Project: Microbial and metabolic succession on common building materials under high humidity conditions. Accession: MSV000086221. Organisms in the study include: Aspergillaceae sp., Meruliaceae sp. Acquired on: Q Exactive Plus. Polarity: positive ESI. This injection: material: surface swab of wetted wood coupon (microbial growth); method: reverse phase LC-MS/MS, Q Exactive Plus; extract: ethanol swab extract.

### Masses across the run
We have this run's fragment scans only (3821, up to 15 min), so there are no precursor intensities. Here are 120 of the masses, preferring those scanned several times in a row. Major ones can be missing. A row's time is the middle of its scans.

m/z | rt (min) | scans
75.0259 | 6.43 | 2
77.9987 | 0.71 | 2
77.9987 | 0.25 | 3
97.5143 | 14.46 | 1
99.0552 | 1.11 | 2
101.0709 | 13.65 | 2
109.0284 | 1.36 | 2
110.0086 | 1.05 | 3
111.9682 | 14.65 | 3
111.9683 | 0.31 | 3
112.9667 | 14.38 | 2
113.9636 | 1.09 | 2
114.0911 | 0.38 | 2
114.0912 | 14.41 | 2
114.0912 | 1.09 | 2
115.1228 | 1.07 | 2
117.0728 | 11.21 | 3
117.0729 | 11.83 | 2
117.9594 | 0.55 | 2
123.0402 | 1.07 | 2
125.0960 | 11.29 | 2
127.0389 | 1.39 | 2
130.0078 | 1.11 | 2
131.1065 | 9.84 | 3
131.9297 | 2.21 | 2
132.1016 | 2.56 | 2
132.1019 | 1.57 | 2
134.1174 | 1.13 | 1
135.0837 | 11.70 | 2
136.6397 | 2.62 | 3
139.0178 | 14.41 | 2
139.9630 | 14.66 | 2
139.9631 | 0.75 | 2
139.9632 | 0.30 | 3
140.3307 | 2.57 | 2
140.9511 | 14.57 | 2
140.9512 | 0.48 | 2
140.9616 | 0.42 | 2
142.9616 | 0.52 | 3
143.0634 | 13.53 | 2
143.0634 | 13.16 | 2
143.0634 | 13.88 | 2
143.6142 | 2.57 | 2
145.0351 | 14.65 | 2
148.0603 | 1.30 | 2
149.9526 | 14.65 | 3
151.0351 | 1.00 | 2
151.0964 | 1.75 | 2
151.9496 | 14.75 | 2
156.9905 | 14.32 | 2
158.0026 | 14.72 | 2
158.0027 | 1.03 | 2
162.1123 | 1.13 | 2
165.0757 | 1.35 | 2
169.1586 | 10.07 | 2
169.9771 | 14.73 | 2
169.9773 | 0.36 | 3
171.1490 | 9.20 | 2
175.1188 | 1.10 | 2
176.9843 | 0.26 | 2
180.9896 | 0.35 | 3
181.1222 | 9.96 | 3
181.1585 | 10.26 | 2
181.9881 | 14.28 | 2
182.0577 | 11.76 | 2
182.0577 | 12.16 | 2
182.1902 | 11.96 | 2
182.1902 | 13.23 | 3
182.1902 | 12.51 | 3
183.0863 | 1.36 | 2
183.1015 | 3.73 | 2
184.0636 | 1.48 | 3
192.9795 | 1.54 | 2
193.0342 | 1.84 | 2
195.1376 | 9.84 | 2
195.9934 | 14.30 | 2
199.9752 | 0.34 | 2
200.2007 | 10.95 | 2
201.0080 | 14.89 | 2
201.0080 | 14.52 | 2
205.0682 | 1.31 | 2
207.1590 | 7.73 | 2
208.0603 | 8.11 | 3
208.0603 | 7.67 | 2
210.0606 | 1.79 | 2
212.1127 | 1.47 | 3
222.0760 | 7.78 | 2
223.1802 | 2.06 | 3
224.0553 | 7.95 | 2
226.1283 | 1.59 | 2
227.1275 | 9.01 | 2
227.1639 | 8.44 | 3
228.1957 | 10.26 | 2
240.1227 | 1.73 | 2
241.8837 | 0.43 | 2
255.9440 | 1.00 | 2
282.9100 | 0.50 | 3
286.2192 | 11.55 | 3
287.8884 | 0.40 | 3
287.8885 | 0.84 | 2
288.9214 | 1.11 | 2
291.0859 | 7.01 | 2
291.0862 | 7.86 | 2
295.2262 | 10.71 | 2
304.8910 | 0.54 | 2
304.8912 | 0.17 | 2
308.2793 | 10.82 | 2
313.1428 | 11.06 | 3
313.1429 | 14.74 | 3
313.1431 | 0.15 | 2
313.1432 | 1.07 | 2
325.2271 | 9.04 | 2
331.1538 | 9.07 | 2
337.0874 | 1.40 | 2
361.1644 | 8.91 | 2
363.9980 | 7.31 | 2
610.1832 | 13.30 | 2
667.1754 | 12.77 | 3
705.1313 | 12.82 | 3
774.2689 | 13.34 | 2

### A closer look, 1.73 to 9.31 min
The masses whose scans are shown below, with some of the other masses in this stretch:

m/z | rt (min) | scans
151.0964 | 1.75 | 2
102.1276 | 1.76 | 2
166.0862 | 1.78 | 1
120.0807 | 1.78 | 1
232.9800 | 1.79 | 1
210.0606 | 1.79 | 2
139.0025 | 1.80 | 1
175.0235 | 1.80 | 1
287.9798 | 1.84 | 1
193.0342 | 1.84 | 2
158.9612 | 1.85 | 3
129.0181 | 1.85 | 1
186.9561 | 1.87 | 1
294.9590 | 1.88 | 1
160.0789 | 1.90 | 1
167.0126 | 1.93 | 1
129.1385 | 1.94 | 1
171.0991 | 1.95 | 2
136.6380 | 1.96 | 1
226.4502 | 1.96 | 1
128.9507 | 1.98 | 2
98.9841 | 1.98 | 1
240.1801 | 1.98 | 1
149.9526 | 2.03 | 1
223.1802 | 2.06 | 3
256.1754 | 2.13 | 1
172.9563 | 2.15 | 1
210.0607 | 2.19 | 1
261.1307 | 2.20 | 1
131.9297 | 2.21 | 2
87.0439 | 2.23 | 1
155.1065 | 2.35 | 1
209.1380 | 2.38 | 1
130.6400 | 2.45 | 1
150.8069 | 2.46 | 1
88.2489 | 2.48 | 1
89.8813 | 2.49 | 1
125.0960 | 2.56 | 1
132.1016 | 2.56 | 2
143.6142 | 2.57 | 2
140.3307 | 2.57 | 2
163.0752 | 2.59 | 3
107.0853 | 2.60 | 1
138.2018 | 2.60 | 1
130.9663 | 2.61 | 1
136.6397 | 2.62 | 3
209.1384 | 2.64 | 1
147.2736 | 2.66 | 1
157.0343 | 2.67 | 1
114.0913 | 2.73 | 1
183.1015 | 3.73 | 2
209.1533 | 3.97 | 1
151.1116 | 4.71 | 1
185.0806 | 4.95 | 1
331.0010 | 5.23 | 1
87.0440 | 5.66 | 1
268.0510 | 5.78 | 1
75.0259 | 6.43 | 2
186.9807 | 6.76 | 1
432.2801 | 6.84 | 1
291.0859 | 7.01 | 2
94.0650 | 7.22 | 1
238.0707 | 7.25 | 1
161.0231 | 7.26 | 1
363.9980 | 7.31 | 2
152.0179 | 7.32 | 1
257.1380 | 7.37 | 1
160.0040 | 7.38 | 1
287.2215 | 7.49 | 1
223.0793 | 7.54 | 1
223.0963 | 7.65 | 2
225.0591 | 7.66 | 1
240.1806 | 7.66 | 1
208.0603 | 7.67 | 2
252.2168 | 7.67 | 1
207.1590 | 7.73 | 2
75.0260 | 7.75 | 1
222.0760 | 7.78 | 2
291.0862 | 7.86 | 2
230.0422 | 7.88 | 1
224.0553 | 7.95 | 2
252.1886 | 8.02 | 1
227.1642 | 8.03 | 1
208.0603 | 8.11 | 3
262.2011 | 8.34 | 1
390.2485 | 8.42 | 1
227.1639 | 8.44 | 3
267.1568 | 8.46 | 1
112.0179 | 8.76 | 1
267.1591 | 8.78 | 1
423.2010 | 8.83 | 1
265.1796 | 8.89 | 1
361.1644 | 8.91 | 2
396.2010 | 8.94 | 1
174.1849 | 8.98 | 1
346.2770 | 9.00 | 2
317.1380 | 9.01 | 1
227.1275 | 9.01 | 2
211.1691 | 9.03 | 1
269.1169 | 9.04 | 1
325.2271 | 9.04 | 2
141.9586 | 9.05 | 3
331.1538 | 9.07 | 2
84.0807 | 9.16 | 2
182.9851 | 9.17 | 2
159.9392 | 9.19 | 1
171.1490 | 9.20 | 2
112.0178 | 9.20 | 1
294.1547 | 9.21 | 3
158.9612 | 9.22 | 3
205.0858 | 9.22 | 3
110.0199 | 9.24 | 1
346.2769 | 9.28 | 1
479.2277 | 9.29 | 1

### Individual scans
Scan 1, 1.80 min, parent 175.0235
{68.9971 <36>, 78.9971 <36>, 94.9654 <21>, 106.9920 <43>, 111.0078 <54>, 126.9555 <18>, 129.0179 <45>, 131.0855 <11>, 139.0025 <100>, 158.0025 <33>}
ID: Ion formula C6H7O6+; adduct and structure open. Confidence 1.00. Class: Carboxylic acids and derivatives.
Structure candidates, most likely first:
Citric acid, O=C(O)CC(O)(CC(=O)O)C(=O)O as [M+H-H2O]+, p=0.29
3,4-dihydroxyhexa-2,4-dienedioic acid, O=C(O)C=C(O)C(O)=CC(=O)O as [M+H]+, p=0.17
Aconitic acid, O=C(O)C=C(CC(=O)O)C(=O)O as [M+H]+, p=0.15
something else, p=0.39
Annotated peaks:
129.0179 = C5H5O4+
111.0078 = C5H3O3+
68.9971 = C3HO2+

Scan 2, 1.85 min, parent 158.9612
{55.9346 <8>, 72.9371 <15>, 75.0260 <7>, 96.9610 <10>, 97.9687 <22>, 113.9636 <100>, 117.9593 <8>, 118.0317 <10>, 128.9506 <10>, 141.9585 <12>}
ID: Likely inorganic or metal-containing ion. Confidence 0.80.

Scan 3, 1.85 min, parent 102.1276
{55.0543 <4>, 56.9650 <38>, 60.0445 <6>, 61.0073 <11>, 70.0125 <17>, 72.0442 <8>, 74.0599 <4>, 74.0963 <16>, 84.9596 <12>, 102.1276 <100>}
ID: Ion formula C6H16N+; adduct and structure open.

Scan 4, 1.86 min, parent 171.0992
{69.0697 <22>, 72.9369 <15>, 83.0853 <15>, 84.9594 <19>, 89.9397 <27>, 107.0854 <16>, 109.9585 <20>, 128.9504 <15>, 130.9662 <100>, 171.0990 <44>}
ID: Ion formula C7H16NaO3+; adduct and structure open. Another ion of the same compound would help confirm this. Much of the strong signal is not assigned to this ion.

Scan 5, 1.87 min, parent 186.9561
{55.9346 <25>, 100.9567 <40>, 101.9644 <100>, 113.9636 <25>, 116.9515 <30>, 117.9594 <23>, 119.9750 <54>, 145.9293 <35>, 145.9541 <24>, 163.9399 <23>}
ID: Likely inorganic or metal-containing ion. Confidence 0.80.

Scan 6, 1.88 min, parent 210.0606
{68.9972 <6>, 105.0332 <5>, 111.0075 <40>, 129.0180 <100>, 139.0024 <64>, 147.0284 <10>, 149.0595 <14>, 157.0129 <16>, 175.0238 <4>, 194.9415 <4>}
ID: Likely Citric acid, O=C(O)CC(O)(CC(=O)O)C(=O)O (C6H8O7, [M+NH4]+). Confidence 0.82. Class: Carboxylic acids and derivatives.
Structure candidates for C6H8O7 [M+NH4]+, most likely first:
Citric acid, O=C(O)CC(O)(CC(=O)O)C(=O)O, p=0.82
something else, p=0.18
Annotated peaks:
157.0129 = C6H5O5+
147.0284 = C5H7O5+
129.0180 = C5H5O4+
111.0075 = C5H3O3+
68.9972 = C3HO2+

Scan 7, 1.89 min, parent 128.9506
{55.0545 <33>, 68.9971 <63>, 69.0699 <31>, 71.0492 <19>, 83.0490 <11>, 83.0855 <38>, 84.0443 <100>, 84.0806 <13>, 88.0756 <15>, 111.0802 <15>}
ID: No confident formula. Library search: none.

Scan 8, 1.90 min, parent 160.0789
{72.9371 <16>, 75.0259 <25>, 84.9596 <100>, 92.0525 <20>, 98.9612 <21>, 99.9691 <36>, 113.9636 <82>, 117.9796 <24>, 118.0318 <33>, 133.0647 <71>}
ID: Best ion formula, uncertain: C7H14NOS+. This scan alone may not settle the call. Much of the strong signal is not assigned to this ion.

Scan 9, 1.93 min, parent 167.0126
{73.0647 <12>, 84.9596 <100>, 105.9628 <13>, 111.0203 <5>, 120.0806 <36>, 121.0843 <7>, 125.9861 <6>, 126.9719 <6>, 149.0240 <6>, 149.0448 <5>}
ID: No confident formula. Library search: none.

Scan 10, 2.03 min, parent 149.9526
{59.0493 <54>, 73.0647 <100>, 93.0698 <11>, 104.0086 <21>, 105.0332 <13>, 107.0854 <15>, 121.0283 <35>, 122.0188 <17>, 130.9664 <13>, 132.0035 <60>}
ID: No confident formula. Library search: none.

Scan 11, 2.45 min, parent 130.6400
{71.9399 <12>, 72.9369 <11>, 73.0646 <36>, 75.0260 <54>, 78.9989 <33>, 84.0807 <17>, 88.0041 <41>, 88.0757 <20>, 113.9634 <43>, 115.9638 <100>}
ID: No confident formula. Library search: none.

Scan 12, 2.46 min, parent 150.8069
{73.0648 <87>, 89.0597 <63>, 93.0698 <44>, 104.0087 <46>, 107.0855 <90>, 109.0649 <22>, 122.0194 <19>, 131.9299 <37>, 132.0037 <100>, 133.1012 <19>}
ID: No confident formula. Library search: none.

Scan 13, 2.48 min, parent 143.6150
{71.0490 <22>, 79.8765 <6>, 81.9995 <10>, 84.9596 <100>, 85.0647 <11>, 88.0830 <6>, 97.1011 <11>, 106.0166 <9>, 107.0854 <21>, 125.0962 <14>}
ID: No confident formula. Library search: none.

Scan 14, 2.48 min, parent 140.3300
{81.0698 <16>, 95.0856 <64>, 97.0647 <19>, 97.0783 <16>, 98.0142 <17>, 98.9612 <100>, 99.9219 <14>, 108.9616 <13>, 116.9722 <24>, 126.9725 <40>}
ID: No confident formula. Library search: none.

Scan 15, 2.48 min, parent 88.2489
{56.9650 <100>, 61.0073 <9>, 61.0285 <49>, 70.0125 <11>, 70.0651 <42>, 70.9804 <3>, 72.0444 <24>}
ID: No confident formula. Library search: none.

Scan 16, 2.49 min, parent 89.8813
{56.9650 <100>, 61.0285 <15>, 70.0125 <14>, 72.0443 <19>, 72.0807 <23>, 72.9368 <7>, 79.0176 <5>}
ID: No confident formula. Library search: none.

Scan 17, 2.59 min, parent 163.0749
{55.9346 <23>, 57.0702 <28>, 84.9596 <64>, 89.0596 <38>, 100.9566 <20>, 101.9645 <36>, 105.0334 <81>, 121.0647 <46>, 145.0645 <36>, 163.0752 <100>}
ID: Ion C10H11O2+, likely [M+H]+ of C10H10O2; structure open.

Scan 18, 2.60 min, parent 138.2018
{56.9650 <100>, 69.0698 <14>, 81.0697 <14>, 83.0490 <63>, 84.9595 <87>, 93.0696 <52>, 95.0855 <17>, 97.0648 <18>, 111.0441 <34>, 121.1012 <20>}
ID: No confident formula. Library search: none.

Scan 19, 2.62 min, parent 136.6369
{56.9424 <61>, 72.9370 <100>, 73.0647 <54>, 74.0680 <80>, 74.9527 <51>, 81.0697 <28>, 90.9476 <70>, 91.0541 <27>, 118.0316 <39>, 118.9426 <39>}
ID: No confident formula. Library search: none.

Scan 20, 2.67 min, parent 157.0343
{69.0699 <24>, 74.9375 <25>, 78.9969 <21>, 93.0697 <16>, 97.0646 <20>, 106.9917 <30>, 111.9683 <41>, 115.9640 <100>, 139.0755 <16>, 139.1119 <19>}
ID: No confident formula. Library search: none.

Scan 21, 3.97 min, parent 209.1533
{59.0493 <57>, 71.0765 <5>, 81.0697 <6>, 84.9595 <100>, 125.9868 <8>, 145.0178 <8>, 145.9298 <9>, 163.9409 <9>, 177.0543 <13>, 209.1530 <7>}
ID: Best ion formula, uncertain: C13H21O2+. Another ion of the same compound would help confirm this. Much of the strong signal is not assigned to this ion.

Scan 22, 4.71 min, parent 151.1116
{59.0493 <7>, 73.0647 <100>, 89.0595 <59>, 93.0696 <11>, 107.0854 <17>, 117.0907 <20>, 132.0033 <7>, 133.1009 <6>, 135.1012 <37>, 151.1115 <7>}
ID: Ion formula C10H15O+; adduct and structure open. Confidence 1.00.
Annotated peaks:
151.1115 = C10H15O+ (precursor)
133.1009 = C10H13+
107.0854 = C8H11+
93.0696 = C7H9+
73.0647 = C4H9O+
59.0493 = C3H7O+

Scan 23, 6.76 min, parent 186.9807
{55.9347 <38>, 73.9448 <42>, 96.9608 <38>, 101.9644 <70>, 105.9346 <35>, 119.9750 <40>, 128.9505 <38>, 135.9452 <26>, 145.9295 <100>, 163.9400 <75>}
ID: Likely inorganic or metal-containing ion. Confidence 0.80.

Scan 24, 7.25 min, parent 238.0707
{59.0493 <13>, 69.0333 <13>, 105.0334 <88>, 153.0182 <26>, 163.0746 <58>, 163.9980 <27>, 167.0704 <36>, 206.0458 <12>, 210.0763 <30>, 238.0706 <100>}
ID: Ion C11H12NO5+, likely [M+H]+ of C11H11NO5; structure open. Confidence 0.96.
Annotated peaks:
238.0706 = C11H12NO5+ (precursor)
210.0763 = C10H12NO4+
167.0704 = C9H11O3+
163.0746 = C10H11O2+
153.0182 = C7H5O4+
105.0334 = C7H5O+
69.0333 = C4H5O+
59.0493 = C3H7O+

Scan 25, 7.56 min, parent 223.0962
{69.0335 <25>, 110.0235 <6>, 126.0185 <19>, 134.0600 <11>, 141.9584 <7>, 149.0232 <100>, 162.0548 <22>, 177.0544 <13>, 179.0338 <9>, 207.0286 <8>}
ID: Ion C12H15O4+, likely [M+H]+ of C12H14O4; structure open. Confidence 0.90.
Structure candidates for C12H14O4 [M+H]+, most likely first:
Diethyl phthalate, CCOC(=O)c1ccccc1C(=O)OCC, p=0.35
Monobutyl phthalate, CCCCOC(=O)c1ccccc1C(=O)O, p=0.07
something else, p=0.58
Annotated peaks:
179.0338 = C9H7O4+
177.0544 = C10H9O3+
149.0232 = C8H5O3+
69.0335 = C4H5O+

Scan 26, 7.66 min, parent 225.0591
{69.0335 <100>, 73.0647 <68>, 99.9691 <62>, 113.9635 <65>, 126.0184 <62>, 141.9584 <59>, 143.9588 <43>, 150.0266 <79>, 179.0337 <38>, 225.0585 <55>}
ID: Best ion formula, uncertain: C10H10NO5+. What was isolated is the M+1 isotope of that ion.

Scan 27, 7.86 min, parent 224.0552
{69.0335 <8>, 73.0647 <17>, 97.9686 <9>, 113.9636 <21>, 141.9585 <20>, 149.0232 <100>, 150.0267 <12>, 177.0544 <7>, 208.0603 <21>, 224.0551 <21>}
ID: Ion formula C10H10NO5+; adduct and structure open. Confidence 0.99.
Annotated peaks:
224.0551 = C10H10NO5+ (precursor)
149.0232 = C8H5O3+
69.0335 = C4H5O+

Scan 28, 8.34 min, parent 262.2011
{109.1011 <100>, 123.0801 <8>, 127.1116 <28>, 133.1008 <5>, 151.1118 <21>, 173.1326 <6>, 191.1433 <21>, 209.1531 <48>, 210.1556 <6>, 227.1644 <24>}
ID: Ion formula C13H28NO4+; adduct and structure open. Confidence 1.00.
Annotated peaks:
227.1644 = C13H23O3+
209.1531 = C13H21O2+
191.1433 = C13H19O+
173.1326 = C13H17+
151.1118 = C10H15O+
133.1008 = C10H13+
127.1116 = C8H15O+
123.0801 = C8H11O+
109.1011 = C8H13+

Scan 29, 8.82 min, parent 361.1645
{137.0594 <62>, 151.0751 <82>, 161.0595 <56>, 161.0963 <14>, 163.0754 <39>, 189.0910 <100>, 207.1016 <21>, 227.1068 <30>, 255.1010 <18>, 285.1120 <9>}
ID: Ion formula C20H25O6+; adduct and structure open. Confidence 1.00.
Annotated peaks:
285.1120 = C17H17O4+
255.1010 = C16H15O3+
227.1068 = C15H15O2+
207.1016 = C12H15O3+
189.0910 = C12H13O2+
163.0754 = C10H11O2+
161.0963 = C11H13O+
161.0595 = C10H9O2+
151.0751 = C9H11O2+
137.0594 = C8H9O2+

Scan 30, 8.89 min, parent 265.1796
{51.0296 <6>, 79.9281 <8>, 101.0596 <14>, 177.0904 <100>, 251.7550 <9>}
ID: Best ion formula, uncertain: C16H25O3+. Confidence 0.83.
Annotated peaks:
177.0904 = C11H13O2+
101.0596 = C5H9O2+

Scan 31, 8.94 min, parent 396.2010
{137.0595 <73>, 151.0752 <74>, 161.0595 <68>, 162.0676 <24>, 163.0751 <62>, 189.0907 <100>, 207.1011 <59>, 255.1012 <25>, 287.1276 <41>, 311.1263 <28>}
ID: Likely 4,7,9,9'-Tetrahydroxy-3,3'-dimethoxy-8-O-4'-neolignan, COc1cc(C(O)C(CO)Oc2ccc(CCCO)cc2OC)ccc1O (C20H26O7, [M+NH4]+). Confidence 0.72.
Structure candidates for C20H26O7 [M+NH4]+, most likely first:
4,7,9,9'-Tetrahydroxy-3,3'-dimethoxy-8-O-4'-neolignan, COc1cc(C(O)C(CO)Oc2ccc(CCCO)cc2OC)ccc1O, p=0.72
something else, p=0.28
Annotated peaks:
311.1263 = C19H19O4+
287.1276 = C17H19O4+
207.1011 = C12H15O3+
189.0907 = C12H13O2+
163.0751 = C10H11O2+
162.0676 = C10H10O2+•
161.0595 = C10H9O2+
151.0752 = C9H11O2+
137.0595 = C8H9O2+

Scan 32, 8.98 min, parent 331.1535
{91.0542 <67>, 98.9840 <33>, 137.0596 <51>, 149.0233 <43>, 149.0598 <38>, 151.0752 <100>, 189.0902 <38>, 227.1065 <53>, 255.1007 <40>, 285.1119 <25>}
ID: Ion C19H23O5+, likely [M+H]+ of C19H22O5; structure open. Confidence 0.94.
Annotated peaks:
285.1119 = C17H17O4+
255.1007 = C16H15O3+
227.1065 = C15H15O2+
189.0902 = C12H13O2+
151.0752 = C9H11O2+
149.0598 = C9H9O2+
149.0233 = C8H5O3+
137.0596 = C8H9O2+
91.0542 = C7H7+

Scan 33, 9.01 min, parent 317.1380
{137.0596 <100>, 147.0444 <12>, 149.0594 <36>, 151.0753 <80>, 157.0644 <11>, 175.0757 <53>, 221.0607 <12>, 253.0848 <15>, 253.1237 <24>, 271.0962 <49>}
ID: Ion formula C18H21O5+; adduct and structure open. Confidence 1.00.
Annotated peaks:
271.0962 = C16H15O4+
253.0848 = C16H13O3+
175.0757 = C11H11O2+
157.0644 = C11H9O+
151.0753 = C9H11O2+
149.0594 = C9H9O2+
147.0444 = C9H7O2+
137.0596 = C8H9O2+

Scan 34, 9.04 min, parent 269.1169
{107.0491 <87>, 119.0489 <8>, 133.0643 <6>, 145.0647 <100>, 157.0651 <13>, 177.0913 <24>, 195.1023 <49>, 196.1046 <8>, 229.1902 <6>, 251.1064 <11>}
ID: Ion formula C17H17O3+; adduct and structure open. Confidence 1.00.
Annotated peaks:
251.1064 = C17H15O2+
177.0913 = C11H13O2+
157.0651 = C11H9O+
145.0647 = C10H9O+
133.0643 = C9H9O+
119.0489 = C8H7O+
107.0491 = C7H7O+

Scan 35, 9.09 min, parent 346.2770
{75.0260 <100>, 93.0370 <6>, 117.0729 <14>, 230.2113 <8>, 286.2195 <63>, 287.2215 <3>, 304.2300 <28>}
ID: Formula C19H39NO2S ([M+H]+), rings plus double bonds: 1. No structure assigned.
Annotated peaks:
304.2300 = C16H34NO2S+
286.2195 = C16H32NOS+
230.2113 = C13H28NO2+
117.0729 = C6H13S+
93.0370 = C3H9OS+
75.0260 = C3H7S+

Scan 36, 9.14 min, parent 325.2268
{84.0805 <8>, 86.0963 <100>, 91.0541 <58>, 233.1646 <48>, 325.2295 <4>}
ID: Ion formula C21H29N2O+; adduct and structure open. Confidence 1.00. Class: Carboxylic acids and derivatives.
Annotated peaks:
325.2295 = C21H29N2O+ (precursor)
233.1646 = C14H21N2O+
91.0541 = C7H7+
86.0963 = C5H12N+
84.0805 = C5H10N+

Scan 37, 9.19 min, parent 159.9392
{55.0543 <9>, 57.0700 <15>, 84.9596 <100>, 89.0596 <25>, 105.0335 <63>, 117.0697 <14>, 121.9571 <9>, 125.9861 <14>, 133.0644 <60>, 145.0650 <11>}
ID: No confident formula. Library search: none.

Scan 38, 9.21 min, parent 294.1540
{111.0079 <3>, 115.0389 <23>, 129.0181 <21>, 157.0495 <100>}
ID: Likely Triethyl citrate, CCOC(=O)CC(O)(CC(=O)OCC)C(=O)OCC (C12H20O7, [M+NH4]+). Confidence 0.88. Class: Carboxylic acids and derivatives.
Structure candidates for C12H20O7 [M+NH4]+, most likely first:
Triethyl citrate, CCOC(=O)CC(O)(CC(=O)OCC)C(=O)OCC, p=0.88
something else, p=0.12
Annotated peaks:
157.0495 = C7H9O4+
129.0181 = C5H5O4+
115.0389 = C5H7O3+

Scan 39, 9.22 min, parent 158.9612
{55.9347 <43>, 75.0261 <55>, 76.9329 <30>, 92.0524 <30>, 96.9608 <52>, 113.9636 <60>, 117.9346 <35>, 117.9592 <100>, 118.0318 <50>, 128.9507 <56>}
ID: Likely inorganic or metal-containing ion. Confidence 0.80.

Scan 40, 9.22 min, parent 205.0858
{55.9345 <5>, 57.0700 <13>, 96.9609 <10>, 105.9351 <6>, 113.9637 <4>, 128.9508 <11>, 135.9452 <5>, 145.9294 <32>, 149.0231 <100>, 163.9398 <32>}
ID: Tentatively Monobutyl phthalate, CCCCOC(=O)c1ccccc1C(=O)O (C12H14O4, [M+H-H2O]+). Confidence 0.59. Class: Benzene and substituted derivatives.
Structure candidates for C12H14O4 [M+H-H2O]+, most likely first:
Monobutyl phthalate, CCCCOC(=O)c1ccccc1C(=O)O, p=0.59
something else, p=0.41
Annotated peaks:
149.0231 = C8H5O3+
57.0700 = C4H9+

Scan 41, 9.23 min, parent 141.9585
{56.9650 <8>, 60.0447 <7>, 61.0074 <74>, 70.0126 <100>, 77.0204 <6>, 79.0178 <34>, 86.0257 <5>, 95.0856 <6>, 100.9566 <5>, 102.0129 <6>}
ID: No confident formula. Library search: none.

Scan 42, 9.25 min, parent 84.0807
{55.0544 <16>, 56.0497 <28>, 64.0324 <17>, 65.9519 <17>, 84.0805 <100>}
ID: Ion C5H10N+, likely [M+H]+ of C5H9N; structure open. Confidence 0.84.
Structure candidates for C5H9N [M+H]+, most likely first:
Pentanenitrile, CCCCC#N, p=0.37
2-methyl-1-azabicyclo[1.1.1]pentane, CC1C2CN1C2, p=0.20
3-propyl-2H-azirine, CCCC1=NC1, p=0.06
something else, p=0.37
Annotated peaks:
84.0805 = C5H10N+ (precursor)
56.0497 = C3H6N+
55.0544 = C4H7+

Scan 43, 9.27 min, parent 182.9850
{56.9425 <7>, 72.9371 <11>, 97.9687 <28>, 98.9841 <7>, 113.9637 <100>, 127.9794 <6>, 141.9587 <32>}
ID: Likely inorganic or metal-containing ion. Confidence 0.80.

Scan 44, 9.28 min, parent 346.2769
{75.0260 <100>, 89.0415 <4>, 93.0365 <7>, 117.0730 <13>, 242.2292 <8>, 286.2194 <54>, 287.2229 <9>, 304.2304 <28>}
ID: Neutral losses: C3H6 to 304.2304. Candidate ion formulas, none certain: C19H40NO2S+ 0.66. The first would be C19H39NO2S as [M+H]+. If C19H40NO2S+: fragments: 304.2304 C16H34NO2S+, 286.2194 C16H32NOS+, 117.0730 C6H13S+, 93.0365 C3H9OS+, 75.0260 C3H7S+. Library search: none.

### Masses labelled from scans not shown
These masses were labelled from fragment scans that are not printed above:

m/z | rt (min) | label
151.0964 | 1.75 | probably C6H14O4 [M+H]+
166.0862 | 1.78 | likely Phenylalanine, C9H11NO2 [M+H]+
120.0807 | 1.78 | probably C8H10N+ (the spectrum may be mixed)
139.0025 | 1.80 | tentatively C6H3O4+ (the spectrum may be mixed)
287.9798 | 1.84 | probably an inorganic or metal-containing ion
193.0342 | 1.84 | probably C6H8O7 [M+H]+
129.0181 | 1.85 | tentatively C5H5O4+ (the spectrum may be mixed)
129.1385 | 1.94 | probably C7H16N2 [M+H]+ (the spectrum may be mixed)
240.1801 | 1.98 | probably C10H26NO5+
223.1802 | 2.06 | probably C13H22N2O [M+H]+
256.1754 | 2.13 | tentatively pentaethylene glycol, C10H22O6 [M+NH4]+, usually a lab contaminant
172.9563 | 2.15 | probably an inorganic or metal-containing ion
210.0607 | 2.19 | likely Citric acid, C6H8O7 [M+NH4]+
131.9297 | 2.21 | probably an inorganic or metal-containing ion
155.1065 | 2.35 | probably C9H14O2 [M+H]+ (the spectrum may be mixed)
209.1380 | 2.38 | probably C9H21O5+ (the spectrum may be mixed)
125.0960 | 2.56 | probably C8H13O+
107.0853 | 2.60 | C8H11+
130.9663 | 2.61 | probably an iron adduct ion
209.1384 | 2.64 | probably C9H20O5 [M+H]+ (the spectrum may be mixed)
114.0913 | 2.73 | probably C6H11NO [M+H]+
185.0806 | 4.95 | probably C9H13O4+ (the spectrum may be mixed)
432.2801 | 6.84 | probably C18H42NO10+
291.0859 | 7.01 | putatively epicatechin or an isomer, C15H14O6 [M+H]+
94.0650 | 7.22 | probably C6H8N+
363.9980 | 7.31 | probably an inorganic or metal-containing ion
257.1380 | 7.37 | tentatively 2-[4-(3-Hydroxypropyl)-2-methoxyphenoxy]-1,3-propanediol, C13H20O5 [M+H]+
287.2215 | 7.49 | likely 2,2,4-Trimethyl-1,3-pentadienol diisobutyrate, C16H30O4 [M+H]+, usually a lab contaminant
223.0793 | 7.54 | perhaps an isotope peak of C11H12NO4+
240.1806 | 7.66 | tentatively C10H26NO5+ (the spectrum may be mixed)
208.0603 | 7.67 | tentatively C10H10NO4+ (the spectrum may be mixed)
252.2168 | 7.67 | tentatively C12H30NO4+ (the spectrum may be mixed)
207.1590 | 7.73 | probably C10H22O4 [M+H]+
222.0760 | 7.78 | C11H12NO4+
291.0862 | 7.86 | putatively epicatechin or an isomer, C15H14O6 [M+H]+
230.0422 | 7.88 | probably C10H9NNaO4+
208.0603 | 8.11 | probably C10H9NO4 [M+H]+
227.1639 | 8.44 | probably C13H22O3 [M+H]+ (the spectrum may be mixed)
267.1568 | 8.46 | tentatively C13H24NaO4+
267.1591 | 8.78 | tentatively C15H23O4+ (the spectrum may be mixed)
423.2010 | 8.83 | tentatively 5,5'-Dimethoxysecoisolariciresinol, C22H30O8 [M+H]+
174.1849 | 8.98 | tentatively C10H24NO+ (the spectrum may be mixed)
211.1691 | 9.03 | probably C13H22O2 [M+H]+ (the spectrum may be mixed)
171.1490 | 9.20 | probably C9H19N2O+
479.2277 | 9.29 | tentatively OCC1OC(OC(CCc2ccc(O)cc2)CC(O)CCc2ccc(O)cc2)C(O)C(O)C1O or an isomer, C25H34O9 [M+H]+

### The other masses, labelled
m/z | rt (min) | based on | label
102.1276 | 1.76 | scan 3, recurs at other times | probably C6H16N+ (perhaps background, or a peak's tail)
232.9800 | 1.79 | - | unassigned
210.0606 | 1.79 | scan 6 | likely Citric acid, C6H8O7 [M+NH4]+
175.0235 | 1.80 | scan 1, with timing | probably [M+H-H2O]+ of the molecule that gives 210.0606 (likely Citric acid)
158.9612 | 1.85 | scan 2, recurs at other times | probably an inorganic or metal-containing ion (perhaps background, or a peak's tail)
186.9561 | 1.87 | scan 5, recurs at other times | probably an inorganic or metal-containing ion (perhaps background, or a peak's tail)
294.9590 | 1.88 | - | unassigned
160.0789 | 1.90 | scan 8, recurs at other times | tentatively C7H14NOS+ (the spectrum may be mixed) (perhaps background, or a peak's tail)
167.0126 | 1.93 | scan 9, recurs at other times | unassigned (perhaps background, or a peak's tail)
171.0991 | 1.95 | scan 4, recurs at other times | probably C7H16NaO3+ (the spectrum may be mixed) (perhaps background, or a peak's tail)
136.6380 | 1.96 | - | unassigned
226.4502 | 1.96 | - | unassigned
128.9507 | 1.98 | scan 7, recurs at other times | unassigned (perhaps background, or a peak's tail)
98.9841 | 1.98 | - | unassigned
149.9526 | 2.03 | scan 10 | unassigned
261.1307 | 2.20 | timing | probably [M+Na]+ of the molecule that gives 256.1754 (tentatively pentaethylene glycol), usually a lab contaminant
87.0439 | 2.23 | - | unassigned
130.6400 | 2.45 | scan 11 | unassigned
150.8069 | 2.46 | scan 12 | unassigned
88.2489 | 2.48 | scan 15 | unassigned
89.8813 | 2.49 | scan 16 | unassigned
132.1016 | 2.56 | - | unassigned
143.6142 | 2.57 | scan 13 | unassigned
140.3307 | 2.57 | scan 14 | unassigned
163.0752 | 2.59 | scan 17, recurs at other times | probably C10H10O2 [M+H]+ (perhaps background, or a peak's tail)
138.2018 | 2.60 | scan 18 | unassigned
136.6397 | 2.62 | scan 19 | unassigned
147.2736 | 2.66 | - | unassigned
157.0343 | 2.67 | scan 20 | unassigned
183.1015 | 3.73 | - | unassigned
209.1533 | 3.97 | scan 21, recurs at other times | tentatively C13H21O2+ (the spectrum may be mixed) (perhaps background, or a peak's tail)
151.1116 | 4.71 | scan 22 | C10H15O+
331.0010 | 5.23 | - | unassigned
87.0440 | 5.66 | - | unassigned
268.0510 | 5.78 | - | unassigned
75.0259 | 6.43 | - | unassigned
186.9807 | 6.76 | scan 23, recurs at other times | probably an inorganic or metal-containing ion (perhaps background, or a peak's tail)
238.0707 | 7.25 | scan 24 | probably C11H11NO5 [M+H]+
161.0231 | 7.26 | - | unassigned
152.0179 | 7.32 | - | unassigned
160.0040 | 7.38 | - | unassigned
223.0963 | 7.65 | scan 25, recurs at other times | probably C12H14O4 [M+H]+ (perhaps background, or a peak's tail)
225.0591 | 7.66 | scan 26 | perhaps an isotope peak of C10H10NO5+
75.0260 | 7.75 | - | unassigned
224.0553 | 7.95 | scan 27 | C10H10NO5+
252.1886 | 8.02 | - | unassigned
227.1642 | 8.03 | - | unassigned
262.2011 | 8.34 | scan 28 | C13H28NO4+
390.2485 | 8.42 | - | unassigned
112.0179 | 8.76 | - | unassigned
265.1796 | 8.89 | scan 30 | tentatively C16H25O3+
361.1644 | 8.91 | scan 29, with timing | probably [M+H-H2O]+ of the molecule that gives 396.2010 (C20H26O7)
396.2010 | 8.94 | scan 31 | likely 4,7,9,9'-Tetrahydroxy-3,3'-dimethoxy-8-O-4'-neolignan, C20H26O7 [M+NH4]+
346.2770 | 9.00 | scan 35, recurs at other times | probably C19H39NO2S [M+H]+ (perhaps background, or a peak's tail)
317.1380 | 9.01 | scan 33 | C18H21O5+
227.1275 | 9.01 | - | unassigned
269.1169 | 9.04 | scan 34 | C17H17O3+
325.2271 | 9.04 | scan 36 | C21H29N2O+
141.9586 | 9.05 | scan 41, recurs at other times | unassigned (perhaps background, or a peak's tail)
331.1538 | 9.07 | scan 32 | probably C19H22O5 [M+H]+
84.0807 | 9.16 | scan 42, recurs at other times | probably C5H9N [M+H]+ (perhaps background, or a peak's tail)
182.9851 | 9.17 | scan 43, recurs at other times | probably an inorganic or metal-containing ion (perhaps background, or a peak's tail)
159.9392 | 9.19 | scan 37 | unassigned
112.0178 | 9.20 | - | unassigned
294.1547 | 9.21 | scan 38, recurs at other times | likely Triethyl citrate, C12H20O7 [M+NH4]+, usually a lab contaminant (perhaps background, or a peak's tail)
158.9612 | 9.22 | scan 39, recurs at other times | probably an inorganic or metal-containing ion (perhaps background, or a peak's tail)
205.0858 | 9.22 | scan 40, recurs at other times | tentatively Monobutyl phthalate, C12H14O4 [M+H-H2O]+, usually a lab contaminant (perhaps background, or a peak's tail)
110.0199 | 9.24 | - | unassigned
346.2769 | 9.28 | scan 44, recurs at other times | unassigned (perhaps background, or a peak's tail)

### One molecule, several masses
- At 1.79 min, 2 masses probably come from one molecule, likely Citric acid (C6H8O7): 210.0606 [M+NH4]+ and 175.0235 [M+H-H2O]+.
- At 2.13 min, 2 masses probably come from one molecule, tentatively pentaethylene glycol (C10H22O6), usually a lab contaminant: 256.1754 [M+NH4]+ and 261.1307 [M+Na]+.
- At 8.94 min, 2 masses probably come from one molecule, likely 4,7,9,9'-Tetrahydroxy-3,3'-dimethoxy-8-O-4'-neolignan (C20H26O7): 396.2010 [M+NH4]+ and 361.1644 [M+H-H2O]+.